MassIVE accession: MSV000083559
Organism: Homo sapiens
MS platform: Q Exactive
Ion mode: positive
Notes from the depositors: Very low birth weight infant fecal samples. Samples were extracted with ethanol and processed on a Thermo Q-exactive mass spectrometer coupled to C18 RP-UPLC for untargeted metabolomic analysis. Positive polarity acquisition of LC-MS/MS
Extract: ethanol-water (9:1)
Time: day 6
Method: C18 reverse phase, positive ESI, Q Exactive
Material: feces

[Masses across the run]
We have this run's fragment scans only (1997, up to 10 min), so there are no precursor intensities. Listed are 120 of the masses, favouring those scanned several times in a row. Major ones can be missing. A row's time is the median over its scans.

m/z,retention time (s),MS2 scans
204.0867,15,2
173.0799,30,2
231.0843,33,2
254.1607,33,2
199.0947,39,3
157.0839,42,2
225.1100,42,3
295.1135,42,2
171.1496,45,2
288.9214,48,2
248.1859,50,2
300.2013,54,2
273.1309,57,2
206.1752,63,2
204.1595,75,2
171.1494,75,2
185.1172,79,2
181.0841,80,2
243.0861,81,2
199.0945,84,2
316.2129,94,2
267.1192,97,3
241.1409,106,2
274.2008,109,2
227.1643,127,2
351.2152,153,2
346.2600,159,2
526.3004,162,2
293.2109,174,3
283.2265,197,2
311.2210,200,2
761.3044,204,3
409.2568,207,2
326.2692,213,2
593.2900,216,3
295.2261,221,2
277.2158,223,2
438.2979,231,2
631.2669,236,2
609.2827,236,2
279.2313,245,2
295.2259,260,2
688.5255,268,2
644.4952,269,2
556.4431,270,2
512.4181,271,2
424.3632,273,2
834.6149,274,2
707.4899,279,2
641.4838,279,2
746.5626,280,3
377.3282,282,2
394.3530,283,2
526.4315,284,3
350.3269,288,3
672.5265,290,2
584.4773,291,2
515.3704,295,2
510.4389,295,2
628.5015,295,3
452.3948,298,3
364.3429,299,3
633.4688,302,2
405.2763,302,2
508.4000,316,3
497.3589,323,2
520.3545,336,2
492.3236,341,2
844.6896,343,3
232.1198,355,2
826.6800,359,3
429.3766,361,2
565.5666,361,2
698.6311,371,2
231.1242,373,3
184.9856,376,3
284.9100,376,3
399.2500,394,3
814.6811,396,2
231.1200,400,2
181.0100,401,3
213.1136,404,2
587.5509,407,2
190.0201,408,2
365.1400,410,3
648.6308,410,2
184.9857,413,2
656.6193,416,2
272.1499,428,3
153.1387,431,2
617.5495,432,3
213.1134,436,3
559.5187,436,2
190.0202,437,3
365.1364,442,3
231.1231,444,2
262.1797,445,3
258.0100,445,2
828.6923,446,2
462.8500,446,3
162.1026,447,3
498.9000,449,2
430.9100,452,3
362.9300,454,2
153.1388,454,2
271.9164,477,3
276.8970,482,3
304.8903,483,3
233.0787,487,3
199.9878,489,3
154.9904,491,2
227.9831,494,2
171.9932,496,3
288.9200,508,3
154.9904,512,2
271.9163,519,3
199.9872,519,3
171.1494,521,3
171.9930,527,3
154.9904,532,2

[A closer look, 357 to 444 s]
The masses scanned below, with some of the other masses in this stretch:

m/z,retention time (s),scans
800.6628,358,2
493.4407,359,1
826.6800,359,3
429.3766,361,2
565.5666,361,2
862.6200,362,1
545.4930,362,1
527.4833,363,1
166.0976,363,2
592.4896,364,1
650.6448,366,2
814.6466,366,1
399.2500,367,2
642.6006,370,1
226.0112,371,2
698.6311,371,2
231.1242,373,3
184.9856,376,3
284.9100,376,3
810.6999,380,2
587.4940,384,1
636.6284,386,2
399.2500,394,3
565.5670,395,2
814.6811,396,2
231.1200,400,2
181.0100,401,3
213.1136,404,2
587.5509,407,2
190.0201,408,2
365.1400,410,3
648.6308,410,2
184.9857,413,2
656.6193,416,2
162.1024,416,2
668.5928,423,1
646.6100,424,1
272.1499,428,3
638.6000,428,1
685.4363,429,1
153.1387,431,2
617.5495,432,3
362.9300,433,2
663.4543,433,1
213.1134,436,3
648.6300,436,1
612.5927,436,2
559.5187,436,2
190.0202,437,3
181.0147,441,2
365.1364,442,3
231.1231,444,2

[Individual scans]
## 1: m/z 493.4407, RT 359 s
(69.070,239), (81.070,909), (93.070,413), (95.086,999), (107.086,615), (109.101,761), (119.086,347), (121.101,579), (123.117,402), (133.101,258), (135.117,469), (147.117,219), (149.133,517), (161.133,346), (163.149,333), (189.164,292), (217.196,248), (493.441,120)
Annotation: Ranked ion formulas (unconfirmed): C35H57O+, score 0.88. Under C35H57O+: assigned ions: 217.196 C16H25+, 189.164 C14H21+, 163.149 C12H19+, 161.133 C12H17+, 149.133 C11H17+, 147.117 C11H15+, 135.117 C10H15+, 133.101 C10H13+, 123.117 C9H15+, 121.101 C9H13+, 119.086 C9H11+, 109.101 C8H13+, 107.086 C8H11+, 95.086 C7H11+, 93.070 C7H9+, 81.070 C6H9+, 69.070 C5H9+.

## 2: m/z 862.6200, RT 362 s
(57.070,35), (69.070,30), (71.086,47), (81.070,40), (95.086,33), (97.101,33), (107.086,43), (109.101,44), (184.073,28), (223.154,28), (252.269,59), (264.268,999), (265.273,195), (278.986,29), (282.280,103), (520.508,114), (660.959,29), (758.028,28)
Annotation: Tentatively the lipid Hex2Cer 34:1;O2 (C46H87NO13, [M+H]+). Confidence 0.69.
Annotated peaks:
  520.508 C34H66NO2+
  282.280 C18H36NO+
  264.268 C18H34N+
  252.269 C17H34N+
  109.101 C8H13+
  107.086 C8H11+
  81.070 C6H9+
  71.086 C5H11+

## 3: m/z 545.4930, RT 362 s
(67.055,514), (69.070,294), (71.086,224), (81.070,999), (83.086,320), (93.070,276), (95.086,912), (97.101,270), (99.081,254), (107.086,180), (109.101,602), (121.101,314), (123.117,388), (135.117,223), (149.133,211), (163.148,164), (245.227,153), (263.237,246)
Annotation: Tentatively the lipid FA 36:3;O2 (C36H66O4, [M+H-H2O]+). Confidence 0.57.
Annotated peaks:
  263.237 C18H31O+
  245.227 C18H29+
  163.148 C12H19+
  149.133 C11H17+
  135.117 C10H15+
  123.117 C9H15+
  121.101 C9H13+
  109.101 C8H13+
  107.086 C8H11+
  99.081 C6H11O+
  97.101 C7H13+
  95.086 C7H11+
  93.070 C7H9+
  83.086 C6H11+
  81.070 C6H9+
  71.086 C5H11+
  69.070 C5H9+
  67.055 C5H7+

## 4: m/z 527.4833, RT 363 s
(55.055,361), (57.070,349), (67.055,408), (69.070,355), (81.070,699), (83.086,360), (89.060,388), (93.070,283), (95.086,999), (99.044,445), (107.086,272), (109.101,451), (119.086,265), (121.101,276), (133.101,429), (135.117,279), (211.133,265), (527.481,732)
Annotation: Comes out with scan 3, and the two masses fit one molecule, C36H66O4, as [M+H-H2O]+ there and [M+H-2H2O]+ here. So this ion is probably C36H63O2+.
Annotated peaks:
  527.481 C36H63O2+ (precursor)
  135.117 C10H15+
  133.101 C10H13+
  121.101 C9H13+
  119.086 C9H11+
  109.101 C8H13+
  107.086 C8H11+
  99.044 C5H7O2+
  95.086 C7H11+
  93.070 C7H9+
  83.086 C6H11+
  81.070 C6H9+
  69.070 C5H9+
  67.055 C5H7+
  57.070 C4H9+
  55.055 C4H7+

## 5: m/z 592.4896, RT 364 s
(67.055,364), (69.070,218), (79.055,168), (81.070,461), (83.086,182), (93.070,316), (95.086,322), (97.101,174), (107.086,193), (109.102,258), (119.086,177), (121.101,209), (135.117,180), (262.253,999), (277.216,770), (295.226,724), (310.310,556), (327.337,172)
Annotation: Composition C36H66NO5+; not identified further. Confidence 0.94.
Annotated peaks:
  310.310 C20H40NO+
  295.226 C18H31O3+
  277.216 C18H29O2+
  262.253 C18H32N+
  135.117 C10H15+
  121.101 C9H13+
  119.086 C9H11+
  109.102 C8H13+
  107.086 C8H11+
  97.101 C7H13+
  95.086 C7H11+
  93.070 C7H9+
  83.086 C6H11+
  81.070 C6H9+
  79.055 C6H7+
  69.070 C5H9+
  67.055 C5H7+

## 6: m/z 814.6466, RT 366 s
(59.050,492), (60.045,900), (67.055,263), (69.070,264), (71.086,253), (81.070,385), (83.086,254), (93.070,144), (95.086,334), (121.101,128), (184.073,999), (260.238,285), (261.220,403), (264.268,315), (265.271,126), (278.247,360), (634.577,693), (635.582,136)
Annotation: Small ions: 121.101 C9H13+, 95.086 C7H11+, 93.070 C7H9+, 83.086 C6H11+, 81.070 C6H9+, 71.086 C5H11+, 69.070 C5H9+, 67.055 C5H7+, 60.045 C2H6NO+, 59.050 C3H7O+.

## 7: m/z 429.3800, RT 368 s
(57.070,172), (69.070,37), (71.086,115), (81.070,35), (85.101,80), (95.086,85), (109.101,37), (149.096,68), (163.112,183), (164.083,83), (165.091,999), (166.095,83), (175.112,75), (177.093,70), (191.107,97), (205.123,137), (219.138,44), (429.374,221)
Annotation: Ranked ion formulas (unconfirmed): C23H49N4O3+, score 0.08. Small ions: 95.086 C7H11+, 85.101 C6H13+, 71.086 C5H11+, 57.070 C4H9+.

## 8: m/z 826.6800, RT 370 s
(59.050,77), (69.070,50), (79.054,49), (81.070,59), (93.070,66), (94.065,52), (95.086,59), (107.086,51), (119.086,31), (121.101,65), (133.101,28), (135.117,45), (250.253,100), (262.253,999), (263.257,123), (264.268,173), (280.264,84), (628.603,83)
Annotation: C48H92NO9+; most likely C48H91NO9 as [M+H]+. No structure assigned. Confidence 0.96. Likely class: Sphingolipids.
Annotated peaks:
  628.603 C42H78NO2+
  280.264 C18H34NO+
  264.268 C18H34N+
  262.253 C18H32N+
  250.253 C17H32N+
  135.117 C10H15+
  121.101 C9H13+
  107.086 C8H11+
  95.086 C7H11+
  94.065 C6H8N+
  93.070 C7H9+
  81.070 C6H9+
  79.054 C6H7+
  69.070 C5H9+
  59.050 C3H7O+

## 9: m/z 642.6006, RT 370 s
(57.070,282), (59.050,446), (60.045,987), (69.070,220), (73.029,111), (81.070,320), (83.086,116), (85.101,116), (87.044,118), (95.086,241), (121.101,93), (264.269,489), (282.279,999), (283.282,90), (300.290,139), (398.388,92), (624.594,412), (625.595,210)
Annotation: Composition C39H80NO5+; not identified further. Confidence 0.99.
Annotated peaks:
  624.594 C39H78NO4+ loss of H2O
  300.290 C18H38NO2+
  282.279 C18H36NO+
  264.269 C18H34N+
  121.101 C9H13+
  95.086 C7H11+
  87.044 C4H7O2+
  85.101 C6H13+
  83.086 C6H11+
  81.070 C6H9+
  73.029 C3H5O2+
  69.070 C5H9+
  60.045 C2H6NO+
  59.050 C3H7O+
  57.070 C4H9+

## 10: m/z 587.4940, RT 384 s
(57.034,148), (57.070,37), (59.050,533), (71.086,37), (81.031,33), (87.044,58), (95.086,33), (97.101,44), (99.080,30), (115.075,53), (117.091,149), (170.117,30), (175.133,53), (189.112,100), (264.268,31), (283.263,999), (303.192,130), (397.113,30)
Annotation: Small ions: 87.044 C4H7O2+, 59.050 C3H7O+, 57.034 C3H5O+.

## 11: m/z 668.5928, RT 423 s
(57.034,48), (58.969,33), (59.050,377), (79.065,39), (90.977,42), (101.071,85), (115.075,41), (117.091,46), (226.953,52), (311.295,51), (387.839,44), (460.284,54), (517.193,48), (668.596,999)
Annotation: [M+Na]+ of Cer 42:3;O2, C42H79NO3. This ion alone may not settle the call. Confidence 0.90.
Annotated peaks:
  668.596 C42H79NNaO3+ (precursor)
  311.295 C20H39O2+
  117.091 C6H13O2+
  115.075 C6H11O2+
  59.050 C3H7O+
  57.034 C3H5O+

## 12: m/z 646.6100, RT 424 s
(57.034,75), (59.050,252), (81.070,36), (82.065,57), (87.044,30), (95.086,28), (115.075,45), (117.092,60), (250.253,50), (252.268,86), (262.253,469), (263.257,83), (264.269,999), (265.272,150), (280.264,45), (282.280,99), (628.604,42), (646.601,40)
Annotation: Appears at about the same time as scan 11, and the two masses fit one molecule, C42H79NO3, as [M+Na]+ there and [M+H]+ here. [M+H]+ of Cer 42:3;O2, C42H79NO3 (rule-based lipid annotation). Sum composition; the individual chains are not resolved.
Annotated peaks:
  628.604 C42H78NO2+ loss of H2O
  282.280 C18H36NO+
  280.264 C18H34NO+
  264.269 C18H34N+
  262.253 C18H32N+
  252.268 C17H34N+
  250.253 C17H32N+
  117.092 C6H13O2+
  115.075 C6H11O2+
  82.065 C5H8N+
  59.050 C3H7O+
  57.034 C3H5O+

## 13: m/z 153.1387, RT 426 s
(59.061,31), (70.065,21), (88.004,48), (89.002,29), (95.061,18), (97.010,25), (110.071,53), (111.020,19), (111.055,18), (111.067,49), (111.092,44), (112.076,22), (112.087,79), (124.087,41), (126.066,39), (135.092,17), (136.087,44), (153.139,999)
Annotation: Ion formula probably C9H17N2+. A better scan would help confirm this.

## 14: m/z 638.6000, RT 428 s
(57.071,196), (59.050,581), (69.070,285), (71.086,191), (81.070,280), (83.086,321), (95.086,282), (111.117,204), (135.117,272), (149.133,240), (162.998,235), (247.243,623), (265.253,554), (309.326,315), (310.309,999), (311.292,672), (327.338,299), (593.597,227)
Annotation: Small ions: 149.133 C11H17+, 135.117 C10H15+, 111.117 C8H15+, 95.086 C7H11+, 83.086 C6H11+, 81.070 C6H9+, 71.086 C5H11+, 69.070 C5H9+, 59.050 C3H7O+, 57.071 C4H9+.

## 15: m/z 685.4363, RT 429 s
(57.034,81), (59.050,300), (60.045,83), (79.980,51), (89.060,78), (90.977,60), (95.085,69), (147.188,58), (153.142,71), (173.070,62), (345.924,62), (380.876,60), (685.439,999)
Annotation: [M+Na]+ of C42H63O4P, probably Tris(2,4-di-tert-butylphenyl)phosphate, CC(C)(C)c1ccc(OP(=O)(Oc2ccc(C(C)(C)C)cc2C(C)(C)C)Oc2ccc(C(C)(C)C)cc2C(C)(C)C)c(C(C)(C)C)c1. This ion alone may not settle the call. Confidence 0.80.
Annotated peaks:
  685.439 C42H63NaO4P+ (precursor)
  95.085 C7H11+
  59.050 C3H7O+
  57.034 C3H5O+

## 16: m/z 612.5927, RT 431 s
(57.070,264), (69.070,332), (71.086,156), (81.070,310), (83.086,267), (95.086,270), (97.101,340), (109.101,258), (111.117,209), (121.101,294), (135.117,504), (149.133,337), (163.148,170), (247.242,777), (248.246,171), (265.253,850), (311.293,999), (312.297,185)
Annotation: C38H78NO4+; most likely C38H74O4 as [M+NH4]+. No structure assigned. Confidence 0.99.
Annotated peaks:
  311.293 C20H39O2+
  265.253 C18H33O+
  247.242 C18H31+
  163.148 C12H19+
  149.133 C11H17+
  135.117 C10H15+
  121.101 C9H13+
  111.117 C8H15+
  109.101 C8H13+
  97.101 C7H13+
  95.086 C7H11+
  83.086 C6H11+
  81.070 C6H9+
  71.086 C5H11+
  69.070 C5H9+
  57.070 C4H9+

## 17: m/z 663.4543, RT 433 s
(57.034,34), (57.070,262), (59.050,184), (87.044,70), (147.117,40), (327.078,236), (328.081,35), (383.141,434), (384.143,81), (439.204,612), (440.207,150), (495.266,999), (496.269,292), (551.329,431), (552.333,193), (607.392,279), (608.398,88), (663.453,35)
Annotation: Appears at about the same time as scan 15, and the two masses fit one molecule, C42H63O4P, as [M+Na]+ there and [M+H]+ here. Tris(2,4-di-tert-butylphenyl)phosphate, C42H63O4P, [M+H]+, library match (level 2). SMILES CC(C)(C)c1ccc(OP(=O)(Oc2ccc(C(C)(C)C)cc2C(C)(C)C)Oc2ccc(C(C)(C)C)cc2C(C)(C)C)c(C(C)(C)C)c1 Stereochemistry is not determined.
Annotated peaks:
  663.453 C42H64O4P+ (precursor)
  607.392 C38H56O4P+ loss of C4H8
  551.329 C34H48O4P+
  495.266 C30H40O4P+
  439.204 C26H32O4P+
  383.141 C22H24O4P+

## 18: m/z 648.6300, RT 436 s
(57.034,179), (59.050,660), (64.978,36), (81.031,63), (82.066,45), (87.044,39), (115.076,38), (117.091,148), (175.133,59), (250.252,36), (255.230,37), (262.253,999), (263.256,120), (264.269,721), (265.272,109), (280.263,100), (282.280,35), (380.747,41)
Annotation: [M+H]+ of Cer 42:2;O2, C42H81NO3 (rule-based lipid annotation). Only the total of carbons and double bonds is known.
Annotated peaks:
  280.263 C18H34NO+
  264.269 C18H34N+
  262.253 C18H32N+
  175.133 C9H19O3+
  117.091 C6H13O2+
  82.066 C5H8N+
  59.050 C3H7O+
  57.034 C3H5O+

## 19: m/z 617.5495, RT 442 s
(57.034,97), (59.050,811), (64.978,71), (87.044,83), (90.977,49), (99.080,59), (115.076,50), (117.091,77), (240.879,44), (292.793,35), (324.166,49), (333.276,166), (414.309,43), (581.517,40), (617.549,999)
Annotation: Elutes with scan 16, and together they fit one molecule, C38H74O4, as [M+NH4]+ there and [M+Na]+ here. The ion is then C38H74NaO4+.
Annotated peaks:
  617.549 C38H74NaO4+ (precursor)
  333.276 C20H38NaO2+
  117.091 C6H13O2+
  115.076 C6H11O2+
  99.080 C6H11O+
  87.044 C4H7O2+
  59.050 C3H7O+
  57.034 C3H5O+

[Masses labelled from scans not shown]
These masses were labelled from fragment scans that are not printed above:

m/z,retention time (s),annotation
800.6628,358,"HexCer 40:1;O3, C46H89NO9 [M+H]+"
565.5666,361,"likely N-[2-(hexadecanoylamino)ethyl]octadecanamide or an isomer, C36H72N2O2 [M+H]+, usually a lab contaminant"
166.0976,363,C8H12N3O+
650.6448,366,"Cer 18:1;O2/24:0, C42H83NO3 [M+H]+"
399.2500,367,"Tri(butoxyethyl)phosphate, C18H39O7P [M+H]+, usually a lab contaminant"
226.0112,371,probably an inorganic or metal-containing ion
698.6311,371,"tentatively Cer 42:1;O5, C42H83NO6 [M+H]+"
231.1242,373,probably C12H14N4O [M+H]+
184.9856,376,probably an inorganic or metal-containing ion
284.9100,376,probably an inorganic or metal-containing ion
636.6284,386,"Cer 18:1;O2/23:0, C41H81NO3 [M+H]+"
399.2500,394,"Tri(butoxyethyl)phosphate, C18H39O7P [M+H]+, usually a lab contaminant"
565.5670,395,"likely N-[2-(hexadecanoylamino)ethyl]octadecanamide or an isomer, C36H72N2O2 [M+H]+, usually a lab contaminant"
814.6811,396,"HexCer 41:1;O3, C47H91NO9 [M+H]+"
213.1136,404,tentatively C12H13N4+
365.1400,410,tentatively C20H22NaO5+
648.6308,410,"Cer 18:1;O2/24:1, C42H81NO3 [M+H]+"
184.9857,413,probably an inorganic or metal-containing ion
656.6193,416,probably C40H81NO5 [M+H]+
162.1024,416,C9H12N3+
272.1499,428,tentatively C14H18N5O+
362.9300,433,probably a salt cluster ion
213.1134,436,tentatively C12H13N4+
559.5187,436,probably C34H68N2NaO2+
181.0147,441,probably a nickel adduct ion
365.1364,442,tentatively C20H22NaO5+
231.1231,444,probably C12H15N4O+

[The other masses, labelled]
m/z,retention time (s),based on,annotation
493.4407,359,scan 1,no label
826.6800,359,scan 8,probably C48H91NO9 [M+H]+
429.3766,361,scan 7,no label
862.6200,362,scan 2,"tentatively Hex2Cer 34:1;O2, C46H87NO13 [M+H]+"
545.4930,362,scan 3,"tentatively FA 36:3;O2, C36H66O4 [M+H-H2O]+"
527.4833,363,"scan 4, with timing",probably [M+H-2H2O]+ of the molecule that gives 545.4930 (tentatively FA 36:3;O2)
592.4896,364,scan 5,C36H66NO5+
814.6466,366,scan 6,no label
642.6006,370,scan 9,C39H80NO5+
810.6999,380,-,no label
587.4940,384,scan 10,no label
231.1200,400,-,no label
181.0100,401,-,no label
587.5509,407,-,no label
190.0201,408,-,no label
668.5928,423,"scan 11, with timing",probably [M+Na]+ of the molecule that gives 646.6100 (Cer 42:3;O2)
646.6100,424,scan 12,"Cer 42:3;O2, C42H79NO3 [M+H]+"
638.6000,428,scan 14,no label
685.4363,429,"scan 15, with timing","probably [M+Na]+ of the molecule that gives 663.4543 (putatively Tris(2,4-di-tert-butylphenyl)phosphate), usually a lab contaminant"
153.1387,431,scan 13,tentatively C9H17N2+
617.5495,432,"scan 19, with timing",probably [M+Na]+ of the molecule that gives 612.5927 (C38H74O4)
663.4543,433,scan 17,"putatively Tris(2,4-di-tert-butylphenyl)phosphate, C42H63O4P [M+H]+, usually a lab contaminant"
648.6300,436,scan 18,"Cer 42:2;O2, C42H81NO3 [M+H]+"
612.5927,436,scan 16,probably C38H74O4 [M+NH4]+
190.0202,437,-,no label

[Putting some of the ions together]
- At 362 s, 2 masses probably come from one molecule, tentatively FA 36:3;O2 (C36H66O4): 545.4930 [M+H-H2O]+ and 527.4833 [M+H-2H2O]+.
- At 424 s, 2 masses probably come from one molecule, Cer 42:3;O2 (C42H79NO3): 646.6100 [M+H]+ and 668.5928 [M+Na]+.
- At 433 s, 2 masses probably come from one molecule, putatively Tris(2,4-di-tert-butylphenyl)phosphate (C42H63O4P), usually a lab contaminant: 663.4543 [M+H]+ and 685.4363 [M+Na]+.
- At 436 s, 2 masses probably come from one molecule, C38H74O4: 612.5927 [M+NH4]+ and 617.5495 [M+Na]+.